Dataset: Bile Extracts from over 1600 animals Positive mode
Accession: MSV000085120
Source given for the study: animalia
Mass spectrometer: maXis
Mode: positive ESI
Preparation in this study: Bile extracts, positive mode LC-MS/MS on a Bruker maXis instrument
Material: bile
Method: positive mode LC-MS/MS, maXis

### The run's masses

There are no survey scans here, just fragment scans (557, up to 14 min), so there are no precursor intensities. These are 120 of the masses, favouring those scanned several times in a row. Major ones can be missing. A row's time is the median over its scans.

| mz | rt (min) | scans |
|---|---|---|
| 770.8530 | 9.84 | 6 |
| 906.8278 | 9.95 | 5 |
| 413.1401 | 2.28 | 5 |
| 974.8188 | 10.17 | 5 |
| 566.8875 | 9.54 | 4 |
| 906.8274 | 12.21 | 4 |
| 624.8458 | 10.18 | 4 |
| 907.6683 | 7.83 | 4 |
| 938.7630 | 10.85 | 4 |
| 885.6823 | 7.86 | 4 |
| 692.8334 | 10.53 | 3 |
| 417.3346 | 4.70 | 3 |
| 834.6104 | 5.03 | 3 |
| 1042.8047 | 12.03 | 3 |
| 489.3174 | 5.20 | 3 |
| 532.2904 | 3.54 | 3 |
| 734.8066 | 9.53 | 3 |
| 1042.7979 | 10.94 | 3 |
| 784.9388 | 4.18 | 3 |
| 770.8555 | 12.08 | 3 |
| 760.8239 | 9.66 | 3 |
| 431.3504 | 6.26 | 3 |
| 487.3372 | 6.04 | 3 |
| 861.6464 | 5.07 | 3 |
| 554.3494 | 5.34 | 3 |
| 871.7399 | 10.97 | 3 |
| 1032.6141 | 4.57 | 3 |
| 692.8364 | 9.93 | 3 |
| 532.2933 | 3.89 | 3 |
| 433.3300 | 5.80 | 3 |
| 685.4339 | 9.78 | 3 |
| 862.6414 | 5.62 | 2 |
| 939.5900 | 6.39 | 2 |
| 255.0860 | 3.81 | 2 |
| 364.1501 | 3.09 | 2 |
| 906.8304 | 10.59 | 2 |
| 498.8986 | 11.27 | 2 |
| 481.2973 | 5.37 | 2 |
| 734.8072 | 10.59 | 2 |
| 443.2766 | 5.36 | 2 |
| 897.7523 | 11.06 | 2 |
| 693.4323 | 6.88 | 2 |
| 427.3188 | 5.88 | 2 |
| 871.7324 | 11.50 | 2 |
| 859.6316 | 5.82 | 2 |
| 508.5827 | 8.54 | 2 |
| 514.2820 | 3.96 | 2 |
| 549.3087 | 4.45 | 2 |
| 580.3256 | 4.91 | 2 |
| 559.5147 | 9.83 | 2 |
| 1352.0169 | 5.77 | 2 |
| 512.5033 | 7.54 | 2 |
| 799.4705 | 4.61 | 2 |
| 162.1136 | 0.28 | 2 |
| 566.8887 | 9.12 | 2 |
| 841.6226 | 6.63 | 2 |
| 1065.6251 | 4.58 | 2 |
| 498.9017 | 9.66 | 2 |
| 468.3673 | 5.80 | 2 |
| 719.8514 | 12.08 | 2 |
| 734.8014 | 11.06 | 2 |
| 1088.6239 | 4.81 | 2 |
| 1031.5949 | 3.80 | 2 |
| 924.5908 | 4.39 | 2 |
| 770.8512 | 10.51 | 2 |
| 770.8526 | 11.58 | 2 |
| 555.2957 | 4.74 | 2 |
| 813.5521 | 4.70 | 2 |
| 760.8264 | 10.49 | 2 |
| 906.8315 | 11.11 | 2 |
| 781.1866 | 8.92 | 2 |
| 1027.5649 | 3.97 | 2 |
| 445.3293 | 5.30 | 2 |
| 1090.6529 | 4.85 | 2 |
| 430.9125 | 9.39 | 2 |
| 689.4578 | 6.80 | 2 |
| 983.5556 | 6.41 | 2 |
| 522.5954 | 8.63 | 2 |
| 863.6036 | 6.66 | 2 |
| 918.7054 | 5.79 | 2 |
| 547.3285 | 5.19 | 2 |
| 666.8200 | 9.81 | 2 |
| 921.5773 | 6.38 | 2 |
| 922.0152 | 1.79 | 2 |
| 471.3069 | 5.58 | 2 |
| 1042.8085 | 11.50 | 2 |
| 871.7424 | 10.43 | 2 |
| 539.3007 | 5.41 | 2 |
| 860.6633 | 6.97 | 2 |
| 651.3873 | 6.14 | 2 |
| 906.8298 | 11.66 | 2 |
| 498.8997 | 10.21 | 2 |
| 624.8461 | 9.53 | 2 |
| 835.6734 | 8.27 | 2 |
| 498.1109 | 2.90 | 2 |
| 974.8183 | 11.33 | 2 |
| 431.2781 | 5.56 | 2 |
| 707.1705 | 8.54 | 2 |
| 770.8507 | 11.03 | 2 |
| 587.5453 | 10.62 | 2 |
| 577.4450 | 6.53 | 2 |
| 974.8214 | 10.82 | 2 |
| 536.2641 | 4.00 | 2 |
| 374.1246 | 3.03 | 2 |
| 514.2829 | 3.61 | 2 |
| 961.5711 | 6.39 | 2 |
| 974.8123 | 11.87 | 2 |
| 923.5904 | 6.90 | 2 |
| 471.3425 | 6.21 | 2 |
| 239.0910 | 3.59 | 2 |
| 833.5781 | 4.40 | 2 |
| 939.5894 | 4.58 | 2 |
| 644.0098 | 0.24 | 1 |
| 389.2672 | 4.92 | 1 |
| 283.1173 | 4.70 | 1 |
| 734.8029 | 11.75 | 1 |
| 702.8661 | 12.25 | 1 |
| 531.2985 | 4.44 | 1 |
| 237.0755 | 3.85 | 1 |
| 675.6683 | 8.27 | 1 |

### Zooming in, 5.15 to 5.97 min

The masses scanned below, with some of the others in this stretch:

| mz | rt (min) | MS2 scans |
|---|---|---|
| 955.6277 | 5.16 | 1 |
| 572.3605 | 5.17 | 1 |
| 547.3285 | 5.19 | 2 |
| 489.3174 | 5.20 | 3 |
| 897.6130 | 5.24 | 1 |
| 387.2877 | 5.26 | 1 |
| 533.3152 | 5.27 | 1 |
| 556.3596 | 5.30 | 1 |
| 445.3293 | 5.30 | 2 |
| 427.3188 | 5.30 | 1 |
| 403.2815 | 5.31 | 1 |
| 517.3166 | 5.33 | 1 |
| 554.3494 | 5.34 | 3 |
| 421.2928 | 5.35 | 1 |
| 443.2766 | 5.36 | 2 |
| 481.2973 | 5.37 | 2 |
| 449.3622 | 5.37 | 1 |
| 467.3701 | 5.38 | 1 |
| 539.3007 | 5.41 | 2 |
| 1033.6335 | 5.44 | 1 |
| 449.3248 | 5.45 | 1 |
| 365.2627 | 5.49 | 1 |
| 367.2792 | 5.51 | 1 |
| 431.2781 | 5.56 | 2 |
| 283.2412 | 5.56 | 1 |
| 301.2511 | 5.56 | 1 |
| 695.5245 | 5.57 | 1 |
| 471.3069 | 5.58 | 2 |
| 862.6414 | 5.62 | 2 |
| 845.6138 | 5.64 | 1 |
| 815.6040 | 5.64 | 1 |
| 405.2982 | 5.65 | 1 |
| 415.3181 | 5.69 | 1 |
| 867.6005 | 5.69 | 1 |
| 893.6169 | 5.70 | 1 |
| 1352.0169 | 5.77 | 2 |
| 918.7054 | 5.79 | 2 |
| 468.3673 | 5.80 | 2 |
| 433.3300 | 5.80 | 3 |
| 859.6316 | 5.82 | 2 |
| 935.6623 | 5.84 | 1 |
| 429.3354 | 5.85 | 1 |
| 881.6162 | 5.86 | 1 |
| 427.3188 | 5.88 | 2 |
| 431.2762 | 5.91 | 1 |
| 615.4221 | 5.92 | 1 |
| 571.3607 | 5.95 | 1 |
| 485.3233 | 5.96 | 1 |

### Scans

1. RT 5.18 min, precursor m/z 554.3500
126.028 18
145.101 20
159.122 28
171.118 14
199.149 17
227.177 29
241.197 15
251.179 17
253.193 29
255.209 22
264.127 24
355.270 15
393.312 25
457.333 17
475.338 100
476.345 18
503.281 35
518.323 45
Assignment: Tentative composition C26H53NO9P+. This scan alone may not settle the call. (p = 0.61)

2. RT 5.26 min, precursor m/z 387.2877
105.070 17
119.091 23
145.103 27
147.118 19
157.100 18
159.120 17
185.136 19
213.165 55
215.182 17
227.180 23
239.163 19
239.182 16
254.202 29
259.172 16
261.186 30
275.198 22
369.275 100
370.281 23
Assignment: Ion formula C25H39O3+; adduct and structure open. This scan alone may not settle the call. (p = 0.97)

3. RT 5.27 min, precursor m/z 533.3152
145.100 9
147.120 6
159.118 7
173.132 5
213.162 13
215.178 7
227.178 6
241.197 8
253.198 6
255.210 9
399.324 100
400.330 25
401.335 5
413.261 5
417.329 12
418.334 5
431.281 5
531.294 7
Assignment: Ion formula C27H49O8S+; adduct and structure open. Much of the strong signal is not assigned to this ion.

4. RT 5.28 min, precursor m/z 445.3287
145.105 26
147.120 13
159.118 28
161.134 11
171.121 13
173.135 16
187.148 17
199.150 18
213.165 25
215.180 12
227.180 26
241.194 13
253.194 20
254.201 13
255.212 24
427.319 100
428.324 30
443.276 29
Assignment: Ion C28H45O4+, likely [M+H-2H2O]+ of C28H48O6; structure open. (p = 0.93) Likely class: Steroids and steroid derivatives.

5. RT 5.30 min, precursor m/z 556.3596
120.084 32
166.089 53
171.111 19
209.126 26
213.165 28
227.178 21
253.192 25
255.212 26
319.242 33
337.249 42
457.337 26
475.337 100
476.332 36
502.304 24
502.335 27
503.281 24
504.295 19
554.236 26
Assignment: [M+H]+ of C33H49NO6; a weak lead is Phe-CA, CC(CCC(=O)NC(Cc1ccccc1)C(=O)O)C1CCC2C3C(O)CC4CC(O)CCC4(C)C3CC(O)C12C or something close to it. This scan alone may not settle the call. (p = 0.70).
Structure candidates for C33H49NO6 [M+H]+, most likely first:
  0.30 Phe-CA, CC(CCC(=O)NC(Cc1ccccc1)C(=O)O)C1CCC2C3C(O)CC4CC(O)CCC4(C)C3CC(O)C12C
  0.19 COC(=O)C(NC(=O)CCC(C)C1CCC2C3C(O)CC4CC(O)CCC4(C)C3CC(O)C12C)c1ccccc1
  0.05 CC(CCC(=O)NCC(=O)OCc1ccccc1)C1CCC2C3C(O)CC4CC(O)CCC4(C)C3CC(O)C12C
  0.03 CCOC(=O)c1cccc(NC(=O)CCC(C)C2CCC3C4C(O)CC5CC(O)CCC5(C)C4CC(O)C23C)c1
  0.43 other

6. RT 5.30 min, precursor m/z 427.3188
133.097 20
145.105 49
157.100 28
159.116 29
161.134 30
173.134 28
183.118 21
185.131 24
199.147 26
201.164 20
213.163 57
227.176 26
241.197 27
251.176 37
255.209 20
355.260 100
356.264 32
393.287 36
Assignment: Ion formula C28H43O3+; adduct and structure open.

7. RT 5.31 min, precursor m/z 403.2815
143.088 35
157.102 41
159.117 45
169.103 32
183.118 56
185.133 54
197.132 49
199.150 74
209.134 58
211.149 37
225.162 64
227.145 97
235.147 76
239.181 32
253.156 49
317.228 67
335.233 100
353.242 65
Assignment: Ion formula C25H39O4+; adduct and structure open. (p = 0.99).
Structure candidates, most likely first:
  0.38 COC(=O)CCC(C)C1CCC2C3C(=O)CC4CC(O)CCC4(C)C3CC(O)C12C as [M+H-H2O]+
  0.10 COC(=O)CCC(C)C1CC(O)C2C3C(O)CC4CC(O)CCC4(C)C3CC(O)C12C as [M+H-2H2O]+
  0.52 other

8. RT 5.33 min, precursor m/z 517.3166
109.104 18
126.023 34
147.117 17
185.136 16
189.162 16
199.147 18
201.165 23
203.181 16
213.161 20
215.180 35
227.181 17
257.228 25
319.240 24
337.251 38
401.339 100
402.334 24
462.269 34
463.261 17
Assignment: Ion formula C27H49O7S+; adduct and structure open. This scan alone may not settle the call. (p = 0.92)

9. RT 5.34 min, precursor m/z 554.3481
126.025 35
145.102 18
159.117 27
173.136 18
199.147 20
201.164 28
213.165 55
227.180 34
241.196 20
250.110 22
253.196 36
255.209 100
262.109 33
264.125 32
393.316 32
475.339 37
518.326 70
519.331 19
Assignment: Tentative composition C30H52NO6S+. This scan alone may not settle the call. (p = 0.77)

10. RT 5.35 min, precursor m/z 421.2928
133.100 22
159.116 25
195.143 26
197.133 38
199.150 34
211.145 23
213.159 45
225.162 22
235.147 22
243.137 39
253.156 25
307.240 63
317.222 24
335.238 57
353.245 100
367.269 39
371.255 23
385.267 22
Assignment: Ion formula C25H41O5+; adduct and structure open. This scan alone may not settle the call.

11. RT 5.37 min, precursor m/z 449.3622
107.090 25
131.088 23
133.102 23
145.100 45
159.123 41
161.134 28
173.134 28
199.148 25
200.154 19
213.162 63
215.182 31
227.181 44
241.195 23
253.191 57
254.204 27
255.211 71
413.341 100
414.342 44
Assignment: Tentative composition C28H49O4+. Much of the strong signal is not assigned to this ion.

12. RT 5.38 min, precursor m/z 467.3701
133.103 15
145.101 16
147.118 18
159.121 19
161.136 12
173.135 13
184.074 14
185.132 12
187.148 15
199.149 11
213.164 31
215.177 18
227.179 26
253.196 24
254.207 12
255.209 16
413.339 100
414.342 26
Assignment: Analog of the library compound (COC(=O)C(C)=CCCC(C)C1CCC2C3C(O)CC4CC(O)CCC4(C)C3CC(O)C12C); mass difference +4.0313, +H4. 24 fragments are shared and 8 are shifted. Ion C28H51O5+, neutral C28H50O5. Likely change: four more hydrogens. Treat the relationship as a lead only.

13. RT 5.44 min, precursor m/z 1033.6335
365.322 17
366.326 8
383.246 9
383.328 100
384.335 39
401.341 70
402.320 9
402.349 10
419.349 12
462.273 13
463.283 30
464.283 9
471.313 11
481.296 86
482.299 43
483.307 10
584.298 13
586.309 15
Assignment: Tentative composition C54H97O14S2+. (p = 0.57)

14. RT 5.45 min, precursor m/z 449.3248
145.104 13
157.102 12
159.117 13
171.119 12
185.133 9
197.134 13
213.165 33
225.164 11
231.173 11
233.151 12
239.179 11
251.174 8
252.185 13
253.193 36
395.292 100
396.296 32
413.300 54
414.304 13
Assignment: Ion formula C27H45O5+; adduct and structure open. (p = 1.00). Likely class: Steroids and steroid derivatives.
Structure candidates, most likely first:
  0.13 CC(CCCC(C)C1C(O)CC2C3C(O)CC4CC(O)CCC4(C)C3CC(O)C21C)C(=O)O as [M+H-H2O]+
  0.04 C=CCC1C(O)C2C(CC(O)C3(C)C(C(C)CCC(=O)O)CCC23)C2(C)CCC(O)CC12 as [M+H]+
  0.83 other

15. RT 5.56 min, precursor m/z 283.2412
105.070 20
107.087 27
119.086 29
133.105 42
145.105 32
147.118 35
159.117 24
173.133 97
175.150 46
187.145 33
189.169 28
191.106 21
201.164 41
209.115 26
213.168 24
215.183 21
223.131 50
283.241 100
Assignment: Ion formula C21H31+; adduct and structure open. This scan alone may not settle the call.

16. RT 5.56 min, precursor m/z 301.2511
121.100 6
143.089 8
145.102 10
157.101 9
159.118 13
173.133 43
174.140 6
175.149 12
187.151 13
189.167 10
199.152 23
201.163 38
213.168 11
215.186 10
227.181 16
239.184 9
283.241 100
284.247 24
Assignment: Ion formula C21H33O+; adduct and structure open. (p = 0.98)

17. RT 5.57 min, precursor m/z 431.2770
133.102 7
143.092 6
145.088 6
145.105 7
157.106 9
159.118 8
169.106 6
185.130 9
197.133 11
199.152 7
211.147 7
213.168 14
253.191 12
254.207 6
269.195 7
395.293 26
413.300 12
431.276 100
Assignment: Tentative composition C26H39O5+.

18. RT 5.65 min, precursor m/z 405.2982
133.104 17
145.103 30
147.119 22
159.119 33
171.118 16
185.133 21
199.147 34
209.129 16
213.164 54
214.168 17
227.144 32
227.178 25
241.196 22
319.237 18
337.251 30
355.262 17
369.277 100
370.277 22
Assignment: Ion formula C25H41O4+; adduct and structure open. (p = 1.00)

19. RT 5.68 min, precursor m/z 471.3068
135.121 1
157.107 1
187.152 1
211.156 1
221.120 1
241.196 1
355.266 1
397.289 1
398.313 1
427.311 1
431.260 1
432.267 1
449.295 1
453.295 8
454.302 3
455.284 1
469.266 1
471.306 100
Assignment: Tentative composition C27H44NaO5+. This scan alone may not settle the call. (p = 0.78)

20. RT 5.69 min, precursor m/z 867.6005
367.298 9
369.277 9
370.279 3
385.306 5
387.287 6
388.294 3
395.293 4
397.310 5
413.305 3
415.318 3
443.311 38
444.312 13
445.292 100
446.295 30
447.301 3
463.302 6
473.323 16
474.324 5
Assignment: Ion formula C50H84NaO10+; adduct and structure open. (p = 1.00)

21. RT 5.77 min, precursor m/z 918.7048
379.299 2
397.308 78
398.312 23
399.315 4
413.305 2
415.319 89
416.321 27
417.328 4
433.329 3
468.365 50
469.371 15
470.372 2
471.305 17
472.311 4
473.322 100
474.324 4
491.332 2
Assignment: [2M+NH4]+ of C27H46O5; a weak lead is trihydroxycholestanoic acid, CC(CCCC(C)C1CCC2C3C(O)CC4CC(O)CCC4(C)C3CC(O)C12C)C(=O)O or something close to it. Another ion of the same compound would help confirm this. (p = 0.57)

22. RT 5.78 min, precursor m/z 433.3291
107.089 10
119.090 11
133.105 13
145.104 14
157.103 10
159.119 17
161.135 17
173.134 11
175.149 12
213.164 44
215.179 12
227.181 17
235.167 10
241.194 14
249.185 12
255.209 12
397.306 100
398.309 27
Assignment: Comes out with scan 21, and together they fit one molecule, C27H46O5, as [2M+NH4]+ there and [M+H-H2O]+ here. trihydroxycholestanoic acid, C27H46O5, [M+H-H2O]+, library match (level 2). SMILES CC(CCCC(C)C1CCC2C3C(O)CC4CC(O)CCC4(C)C3CC(O)C12C)C(=O)O

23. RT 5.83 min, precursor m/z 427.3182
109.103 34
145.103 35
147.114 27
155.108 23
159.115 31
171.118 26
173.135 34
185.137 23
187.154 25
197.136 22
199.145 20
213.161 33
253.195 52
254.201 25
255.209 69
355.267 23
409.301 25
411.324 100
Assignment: Ion formula C28H43O3+; adduct and structure open. This scan alone may not settle the call. (p = 0.97)

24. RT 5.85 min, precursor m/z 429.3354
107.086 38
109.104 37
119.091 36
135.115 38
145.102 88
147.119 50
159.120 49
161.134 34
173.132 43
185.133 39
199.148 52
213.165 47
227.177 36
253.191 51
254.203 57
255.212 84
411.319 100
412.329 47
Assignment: Ion formula C28H45O3+; adduct and structure open.

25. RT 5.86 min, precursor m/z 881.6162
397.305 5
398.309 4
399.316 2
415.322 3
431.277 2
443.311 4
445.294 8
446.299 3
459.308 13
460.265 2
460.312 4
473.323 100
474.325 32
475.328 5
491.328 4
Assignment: Ion C52H85N2O9+, likely [M+H]+ of C52H84N2O9; structure open. This scan alone may not settle the call. (p = 0.70).
Structure candidates for C52H84N2O9 [M+H]+, most likely first:
  0.38 CC(CCC(=O)NCC(=O)OC1CCC2(C)C(C1)CC(O)C1C2CCC2(C)C(C(C)CCC(=O)NCC(=O)O)CCC12)C1CCC2C3C(O)CC4CC(O)CCC4(C)C3CCC12C
  0.06 CC(CCC(=O)NCC(=O)O)C1CCC2C3C(O)CC4CC(OC(=O)CNC(=O)CCC(C)C5CCC6C7CCC8CC(O)CCC8(C)C7CC(O)C56C)CCC4(C)C3CCC12C
  0.56 other

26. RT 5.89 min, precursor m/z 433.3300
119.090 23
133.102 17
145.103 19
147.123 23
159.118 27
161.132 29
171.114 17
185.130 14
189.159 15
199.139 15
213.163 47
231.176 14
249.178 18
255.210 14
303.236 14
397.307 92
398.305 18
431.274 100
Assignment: Appears at about the same time as scan 21, and together they fit one molecule, C27H46O5, as [2M+NH4]+ there and [M+H-H2O]+ here. The ion is then C27H45O4+.

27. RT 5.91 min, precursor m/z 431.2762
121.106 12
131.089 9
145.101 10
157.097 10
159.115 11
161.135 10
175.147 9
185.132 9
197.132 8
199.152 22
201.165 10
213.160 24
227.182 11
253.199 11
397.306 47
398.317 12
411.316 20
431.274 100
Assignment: Unknown.

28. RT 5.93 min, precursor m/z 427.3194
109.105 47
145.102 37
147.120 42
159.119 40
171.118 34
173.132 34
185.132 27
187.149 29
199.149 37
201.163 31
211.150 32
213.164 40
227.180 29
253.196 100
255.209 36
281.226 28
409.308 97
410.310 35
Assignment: [M+H-2H2O]+ of C28H46O5; a weak lead is Methyl-3,7,12-trihydroxycholest-24-ene-26-oate, COC(=O)C(C)=CCCC(C)C1CCC2C3C(O)CC4CC(O)CCC4(C)C3CC(O)C12C or something close to it. (p = 0.62).
Structure candidates for C28H46O5 [M+H-2H2O]+, most likely first:
  0.22 Methyl-3,7,12-trihydroxycholest-24-ene-26-oate, COC(=O)C(C)=CCCC(C)C1CCC2C3C(O)CC4CC(O)CCC4(C)C3CC(O)C12C
  0.15 CC(=CCC(C)C1CCC2C3C(O)CC4CC(O)CCC4(C)C3CC(O)C12C)C(C)C(=O)O
  0.07 CC(C)C(C=CC(C)C1CCC2C3C(O)CC4CC(O)CCC4(C)C3CC(O)C12C)C(=O)O
  0.56 other

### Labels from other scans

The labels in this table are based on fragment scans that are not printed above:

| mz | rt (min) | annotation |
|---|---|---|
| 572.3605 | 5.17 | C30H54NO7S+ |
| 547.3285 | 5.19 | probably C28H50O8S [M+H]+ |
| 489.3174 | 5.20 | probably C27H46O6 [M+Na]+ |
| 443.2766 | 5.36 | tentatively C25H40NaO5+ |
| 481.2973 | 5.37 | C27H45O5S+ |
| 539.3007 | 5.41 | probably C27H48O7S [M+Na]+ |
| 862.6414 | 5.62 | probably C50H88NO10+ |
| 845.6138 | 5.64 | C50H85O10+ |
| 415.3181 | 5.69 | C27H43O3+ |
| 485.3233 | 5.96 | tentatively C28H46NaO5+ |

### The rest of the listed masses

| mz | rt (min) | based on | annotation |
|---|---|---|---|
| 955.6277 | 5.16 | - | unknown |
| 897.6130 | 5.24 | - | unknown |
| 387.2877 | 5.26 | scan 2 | probably C25H39O3+ |
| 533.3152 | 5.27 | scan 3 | probably C27H49O8S+ (the spectrum may be mixed) |
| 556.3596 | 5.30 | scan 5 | tentatively Phe-CA or an isomer, C33H49NO6 [M+H]+ |
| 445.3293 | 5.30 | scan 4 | probably C28H48O6 [M+H-2H2O]+ |
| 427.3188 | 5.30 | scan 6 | probably C28H43O3+ |
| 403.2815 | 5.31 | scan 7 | C25H39O4+ |
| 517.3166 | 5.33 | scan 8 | probably C27H49O7S+ |
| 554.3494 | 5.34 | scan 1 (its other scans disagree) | tentatively C26H53NO9P+ |
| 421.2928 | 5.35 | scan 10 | probably C25H41O5+ |
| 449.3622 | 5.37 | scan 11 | tentatively C28H49O4+ (the spectrum may be mixed) |
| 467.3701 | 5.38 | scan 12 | C28H51O5+ |
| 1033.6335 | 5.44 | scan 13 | tentatively C54H97O14S2+ |
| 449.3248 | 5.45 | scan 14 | C27H45O5+ |
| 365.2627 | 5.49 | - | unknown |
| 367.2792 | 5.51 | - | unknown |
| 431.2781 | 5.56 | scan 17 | tentatively C26H39O5+ |
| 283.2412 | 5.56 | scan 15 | probably C21H31+ |
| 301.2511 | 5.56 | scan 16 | C21H33O+ |
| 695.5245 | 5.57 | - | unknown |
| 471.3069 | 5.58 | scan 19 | tentatively C27H44NaO5+ |
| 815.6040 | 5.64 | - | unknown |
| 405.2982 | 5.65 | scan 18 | C25H41O4+ |
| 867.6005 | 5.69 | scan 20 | C50H84NaO10+ |
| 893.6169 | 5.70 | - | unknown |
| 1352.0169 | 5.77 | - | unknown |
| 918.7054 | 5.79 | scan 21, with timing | probably [2M+NH4]+ of the molecule that gives 433.3300 (putatively trihydroxycholestanoic acid) |
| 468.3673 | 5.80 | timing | probably [M+NH4]+ of the molecule that gives 433.3300 (putatively trihydroxycholestanoic acid) |
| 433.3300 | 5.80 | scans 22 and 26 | putatively trihydroxycholestanoic acid, C27H46O5 [M+H-H2O]+ |
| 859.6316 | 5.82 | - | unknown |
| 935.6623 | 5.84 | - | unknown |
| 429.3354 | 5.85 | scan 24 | probably C28H45O3+ |
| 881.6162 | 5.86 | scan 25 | probably C52H84N2O9 [M+H]+ |
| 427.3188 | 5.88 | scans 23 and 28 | tentatively Methyl-3,7,12-trihydroxycholest-24-ene-26-oate or an isomer, C28H46O5 [M+H-2H2O]+ |
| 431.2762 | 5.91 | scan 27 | unknown |
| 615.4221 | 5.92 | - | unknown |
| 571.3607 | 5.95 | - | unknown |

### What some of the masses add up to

- At 5.80 min, 3 masses probably come from one molecule, putatively trihydroxycholestanoic acid (C27H46O5): 433.3300 [M+H-H2O]+, 468.3673 [M+NH4]+ and 918.7054 [2M+NH4]+.